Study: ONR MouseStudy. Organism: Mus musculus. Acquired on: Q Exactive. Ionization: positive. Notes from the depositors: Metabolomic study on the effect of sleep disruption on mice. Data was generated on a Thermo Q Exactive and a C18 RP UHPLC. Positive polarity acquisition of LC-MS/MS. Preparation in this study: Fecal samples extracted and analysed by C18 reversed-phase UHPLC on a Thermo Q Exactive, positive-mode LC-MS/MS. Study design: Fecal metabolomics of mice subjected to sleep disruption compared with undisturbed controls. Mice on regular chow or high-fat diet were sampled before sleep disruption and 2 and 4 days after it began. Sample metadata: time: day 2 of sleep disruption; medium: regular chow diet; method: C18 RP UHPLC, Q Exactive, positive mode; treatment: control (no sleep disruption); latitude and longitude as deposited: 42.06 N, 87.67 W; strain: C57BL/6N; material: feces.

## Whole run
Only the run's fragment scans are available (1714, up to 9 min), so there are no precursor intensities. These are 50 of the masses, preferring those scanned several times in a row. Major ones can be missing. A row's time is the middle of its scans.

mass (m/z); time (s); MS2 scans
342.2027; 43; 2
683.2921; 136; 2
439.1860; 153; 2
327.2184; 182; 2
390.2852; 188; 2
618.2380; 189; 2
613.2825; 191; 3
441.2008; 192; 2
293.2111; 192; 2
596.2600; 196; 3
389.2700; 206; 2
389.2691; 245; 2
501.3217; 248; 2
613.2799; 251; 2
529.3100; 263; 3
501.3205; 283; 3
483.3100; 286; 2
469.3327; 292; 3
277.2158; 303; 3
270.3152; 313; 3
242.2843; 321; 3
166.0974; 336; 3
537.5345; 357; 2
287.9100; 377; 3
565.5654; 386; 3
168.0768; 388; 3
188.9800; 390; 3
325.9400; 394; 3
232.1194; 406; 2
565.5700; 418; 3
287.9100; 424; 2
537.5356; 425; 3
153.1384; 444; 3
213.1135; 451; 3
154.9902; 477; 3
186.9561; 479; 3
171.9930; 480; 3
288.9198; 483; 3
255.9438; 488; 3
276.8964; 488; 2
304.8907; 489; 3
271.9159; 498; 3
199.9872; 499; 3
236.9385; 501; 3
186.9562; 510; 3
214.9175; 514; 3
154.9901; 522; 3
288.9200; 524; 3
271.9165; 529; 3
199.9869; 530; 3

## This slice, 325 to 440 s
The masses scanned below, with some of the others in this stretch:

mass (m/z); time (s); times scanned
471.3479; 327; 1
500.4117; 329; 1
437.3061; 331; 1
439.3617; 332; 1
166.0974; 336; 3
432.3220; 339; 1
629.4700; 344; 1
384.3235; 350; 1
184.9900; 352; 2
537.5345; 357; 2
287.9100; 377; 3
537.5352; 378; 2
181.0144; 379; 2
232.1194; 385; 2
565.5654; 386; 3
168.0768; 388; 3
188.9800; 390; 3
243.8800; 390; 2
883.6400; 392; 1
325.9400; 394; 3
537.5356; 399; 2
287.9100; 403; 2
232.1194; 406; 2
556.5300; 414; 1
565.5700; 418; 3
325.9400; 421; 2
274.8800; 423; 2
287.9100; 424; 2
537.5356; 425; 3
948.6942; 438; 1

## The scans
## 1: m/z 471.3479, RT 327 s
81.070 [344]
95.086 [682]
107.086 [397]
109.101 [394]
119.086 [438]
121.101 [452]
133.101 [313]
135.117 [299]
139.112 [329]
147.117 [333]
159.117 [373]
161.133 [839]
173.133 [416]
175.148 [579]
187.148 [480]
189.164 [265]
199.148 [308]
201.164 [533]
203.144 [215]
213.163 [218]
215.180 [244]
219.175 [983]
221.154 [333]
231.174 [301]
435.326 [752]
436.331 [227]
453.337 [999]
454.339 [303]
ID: Level 3: C30H46O4 | [M+H]+ | C=C(C)C1CCC2(C(=O)O)CCC3(C)C(CCC4C5(C)CCC(=O)C(C)(C)C5C(O)CC43C)C12 or isomer.
Peak formulas, by exact mass:
  453.337 = C30H45O3+ (loss of H2O)
  435.326 = C30H43O2+ (loss of 2 H2O)
  231.174 = C16H23O+
  219.175 = C15H23O+
  215.180 = C16H23+
  213.163 = C16H21+
  201.164 = C15H21+
  199.148 = C15H19+
  189.164 = C14H21+
  187.148 = C14H19+
  175.148 = C13H19+
  173.133 = C13H17+
  161.133 = C12H17+
  159.117 = C12H15+
  147.117 = C11H15+
  135.117 = C10H15+
  133.101 = C10H13+
  121.101 = C9H13+
  119.086 = C9H11+
  109.101 = C8H13+
  107.086 = C8H11+
  95.086 = C7H11+
  81.070 = C6H9+

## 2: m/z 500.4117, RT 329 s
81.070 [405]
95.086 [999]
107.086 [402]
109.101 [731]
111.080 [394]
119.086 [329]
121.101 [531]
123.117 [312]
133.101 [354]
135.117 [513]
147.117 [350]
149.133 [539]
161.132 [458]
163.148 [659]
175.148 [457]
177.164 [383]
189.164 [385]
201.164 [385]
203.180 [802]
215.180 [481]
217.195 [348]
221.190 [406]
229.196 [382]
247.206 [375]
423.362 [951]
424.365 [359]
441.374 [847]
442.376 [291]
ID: Ion formula probably C32H54NO3+.
Peak formulas, by exact mass:
  441.374 = C30H49O2+ (loss of C2H5NO)
  423.362 = C30H47O+ (loss of C2H7NO2)
  247.206 = C17H27O+
  229.196 = C17H25+
  221.190 = C15H25O+
  217.195 = C16H25+
  215.180 = C16H23+
  203.180 = C15H23+
  201.164 = C15H21+
  189.164 = C14H21+
  177.164 = C13H21+
  175.148 = C13H19+
  163.148 = C12H19+
  161.132 = C12H17+
  149.133 = C11H17+
  147.117 = C11H15+
  135.117 = C10H15+
  133.101 = C10H13+
  123.117 = C9H15+
  121.101 = C9H13+
  119.086 = C9H11+
  111.080 = C7H11O+
  109.101 = C8H13+
  107.086 = C8H11+
  95.086 = C7H11+
  81.070 = C6H9+

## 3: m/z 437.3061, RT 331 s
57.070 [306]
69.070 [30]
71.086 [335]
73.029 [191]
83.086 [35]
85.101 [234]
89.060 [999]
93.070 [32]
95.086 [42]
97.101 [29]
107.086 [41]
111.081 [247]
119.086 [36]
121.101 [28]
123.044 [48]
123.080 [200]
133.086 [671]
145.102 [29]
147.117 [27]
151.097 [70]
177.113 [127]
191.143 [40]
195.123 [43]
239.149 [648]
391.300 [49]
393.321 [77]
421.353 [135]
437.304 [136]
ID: Ion formula probably C29H41O3+.
Peak formulas, by exact mass:
  437.304 = C29H41O3+ (precursor)
  391.300 = C28H39O+ (loss of CH2O2)
  191.143 = C13H19O+
  123.080 = C8H11O+
  123.044 = C7H7O2+
  111.081 = C7H11O+
  107.086 = C8H11+
  95.086 = C7H11+
  85.101 = C6H13+
  73.029 = C3H5O2+
  71.086 = C5H11+
  57.070 = C4H9+

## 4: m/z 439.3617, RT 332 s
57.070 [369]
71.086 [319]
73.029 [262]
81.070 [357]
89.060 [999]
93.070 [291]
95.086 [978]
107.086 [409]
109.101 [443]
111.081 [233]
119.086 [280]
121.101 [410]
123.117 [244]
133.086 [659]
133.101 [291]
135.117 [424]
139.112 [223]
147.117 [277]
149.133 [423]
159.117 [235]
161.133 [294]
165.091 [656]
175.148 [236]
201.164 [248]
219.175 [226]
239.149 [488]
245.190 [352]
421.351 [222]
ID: Precursor loses H2O to 421.351. Small ions: 161.133 C12H17+, 159.117 C12H15+, 149.133 C11H17+, 147.117 C11H15+, 135.117 C10H15+, 133.101 C10H13+, 123.117 C9H15+, 121.101 C9H13+, 119.086 C9H11+, 109.101 C8H13+, 107.086 C8H11+, 95.086 C7H11+, 93.070 C7H9+, 89.060 C4H9O2+, 81.070 C6H9+, 73.029 C3H5O2+, 71.086 C5H11+, 57.070 C4H9+. Often a marker: 89.060 (polyethylene glycol unit); isomers are possible. No formula scored well. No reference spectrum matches.

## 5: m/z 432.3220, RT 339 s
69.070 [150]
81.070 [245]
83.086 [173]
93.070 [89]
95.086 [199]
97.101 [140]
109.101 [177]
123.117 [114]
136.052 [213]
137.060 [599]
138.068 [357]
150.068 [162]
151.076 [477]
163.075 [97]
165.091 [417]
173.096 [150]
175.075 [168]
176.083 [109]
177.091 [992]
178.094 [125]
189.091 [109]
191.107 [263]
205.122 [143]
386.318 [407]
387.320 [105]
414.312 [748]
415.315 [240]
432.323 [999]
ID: Formula only (level 4): C25H41N3O3, [M+H]+.
Peak formulas, by exact mass:
  432.323 = C25H42N3O3+ (precursor)
  414.312 = C25H40N3O2+ (loss of H2O)
  386.318 = C24H40N3O+ (loss of CH2O2)
  205.122 = C13H17O2+
  191.107 = C12H15O2+
  189.091 = C12H13O2+
  177.091 = C11H13O2+
  176.083 = C9H10N3O+
  175.075 = C11H11O2+
  173.096 = C12H13O+
  165.091 = C10H13O2+
  163.075 = C10H11O2+
  151.076 = C9H11O2+
  150.068 = C9H10O2+•
  138.068 = C8H10O2+•
  137.060 = C8H9O2+
  136.052 = C8H8O2+•
  123.117 = C9H15+
  109.101 = C8H13+
  97.101 = C7H13+
  95.086 = C7H11+
  93.070 = C7H9+
  83.086 = C6H11+
  81.070 = C6H9+
  69.070 = C5H9+

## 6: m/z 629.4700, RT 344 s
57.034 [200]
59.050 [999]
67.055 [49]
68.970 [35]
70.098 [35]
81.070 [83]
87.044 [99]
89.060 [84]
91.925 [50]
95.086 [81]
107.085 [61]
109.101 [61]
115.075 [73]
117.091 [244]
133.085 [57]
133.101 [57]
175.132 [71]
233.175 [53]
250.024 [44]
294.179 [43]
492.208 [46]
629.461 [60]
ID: Small ions: 133.101 C10H13+, 109.101 C8H13+, 107.085 C8H11+, 95.086 C7H11+, 89.060 C4H9O2+, 87.044 C4H7O2+, 81.070 C6H9+, 59.050 C3H7O+, 57.034 C3H5O+. No formula scored well. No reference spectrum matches.

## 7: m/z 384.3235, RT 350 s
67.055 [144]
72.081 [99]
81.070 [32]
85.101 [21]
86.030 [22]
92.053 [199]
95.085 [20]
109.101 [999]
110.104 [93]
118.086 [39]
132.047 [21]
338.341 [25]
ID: Small ions: 109.101 C8H13+, 72.081 C4H10N+, 67.055 C5H7+. Tentative formulas, best first: C26H42NO+ 0.21. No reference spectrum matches.

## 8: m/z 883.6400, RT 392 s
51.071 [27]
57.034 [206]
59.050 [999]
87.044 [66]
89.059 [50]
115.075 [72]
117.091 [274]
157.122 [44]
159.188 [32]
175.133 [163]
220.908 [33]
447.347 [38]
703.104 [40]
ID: Small ions: 87.044 C4H7O2+, 59.050 C3H7O+, 57.034 C3H5O+. No formula scored well. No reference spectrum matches.

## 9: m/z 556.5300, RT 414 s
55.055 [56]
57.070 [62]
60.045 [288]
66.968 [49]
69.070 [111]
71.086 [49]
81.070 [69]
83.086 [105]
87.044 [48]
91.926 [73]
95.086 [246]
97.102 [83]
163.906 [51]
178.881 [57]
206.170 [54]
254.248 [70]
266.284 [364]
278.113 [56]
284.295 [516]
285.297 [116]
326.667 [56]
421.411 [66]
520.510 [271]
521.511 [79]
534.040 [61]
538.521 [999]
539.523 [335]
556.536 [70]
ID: C34H70NO4+; most likely C34H69NO4 as [M+H]+. No structure assigned.
Peak formulas, by exact mass:
  556.536 = C34H70NO4+ (precursor)
  538.521 = C34H68NO3+ (loss of H2O)
  520.510 = C34H66NO2+ (loss of 2 H2O)
  284.295 = C18H38NO+
  266.284 = C18H36N+
  254.248 = C16H32NO+
  97.102 = C7H13+
  95.086 = C7H11+
  87.044 = C4H7O2+
  83.086 = C6H11+
  81.070 = C6H9+
  71.086 = C5H11+
  69.070 = C5H9+
  60.045 = C2H6NO+
  57.070 = C4H9+
  55.055 = C4H7+

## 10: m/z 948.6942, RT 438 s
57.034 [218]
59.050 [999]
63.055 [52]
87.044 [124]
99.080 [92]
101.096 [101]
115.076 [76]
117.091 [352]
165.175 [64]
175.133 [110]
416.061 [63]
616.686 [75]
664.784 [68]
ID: Small ions: 87.044 C4H7O2+, 59.050 C3H7O+, 57.034 C3H5O+. No formula scored well. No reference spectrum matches.

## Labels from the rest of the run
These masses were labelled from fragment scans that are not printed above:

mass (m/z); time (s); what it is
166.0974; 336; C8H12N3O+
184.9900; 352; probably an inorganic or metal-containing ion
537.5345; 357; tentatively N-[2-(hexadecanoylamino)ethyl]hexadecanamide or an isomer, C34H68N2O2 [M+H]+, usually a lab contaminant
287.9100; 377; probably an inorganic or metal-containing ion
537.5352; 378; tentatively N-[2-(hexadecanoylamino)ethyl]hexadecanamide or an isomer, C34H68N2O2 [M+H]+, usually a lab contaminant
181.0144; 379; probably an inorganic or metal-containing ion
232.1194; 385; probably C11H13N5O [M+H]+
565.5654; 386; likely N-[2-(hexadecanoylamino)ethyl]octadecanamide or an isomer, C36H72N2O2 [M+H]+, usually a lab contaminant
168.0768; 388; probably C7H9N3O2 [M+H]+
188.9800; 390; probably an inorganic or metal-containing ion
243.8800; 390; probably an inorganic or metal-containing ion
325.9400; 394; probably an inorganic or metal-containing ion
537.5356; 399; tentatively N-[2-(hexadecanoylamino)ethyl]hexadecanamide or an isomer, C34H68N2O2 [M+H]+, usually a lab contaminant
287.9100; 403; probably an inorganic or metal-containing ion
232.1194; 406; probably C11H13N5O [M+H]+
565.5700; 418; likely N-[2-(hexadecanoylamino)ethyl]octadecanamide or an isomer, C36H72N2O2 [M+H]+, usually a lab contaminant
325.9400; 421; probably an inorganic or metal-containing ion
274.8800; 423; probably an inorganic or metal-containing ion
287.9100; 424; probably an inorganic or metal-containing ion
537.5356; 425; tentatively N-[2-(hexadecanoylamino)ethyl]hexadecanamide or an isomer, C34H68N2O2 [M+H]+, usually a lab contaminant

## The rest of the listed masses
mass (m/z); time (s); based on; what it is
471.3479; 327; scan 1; tentatively C=C(C)C1CCC2(C(=O)O)CCC3(C)C(CCC4C5(C)CCC(=O)C(C)(C)C5C(O)CC43C)C12 or an isomer, C30H46O4 [M+H]+
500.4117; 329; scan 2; tentatively C32H54NO3+
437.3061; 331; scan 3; tentatively C29H41O3+
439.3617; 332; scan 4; unlabelled
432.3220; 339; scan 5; probably C25H41N3O3 [M+H]+
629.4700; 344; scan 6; unlabelled
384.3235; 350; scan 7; unlabelled
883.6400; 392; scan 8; unlabelled
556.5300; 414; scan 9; probably C34H69NO4 [M+H]+
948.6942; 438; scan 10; unlabelled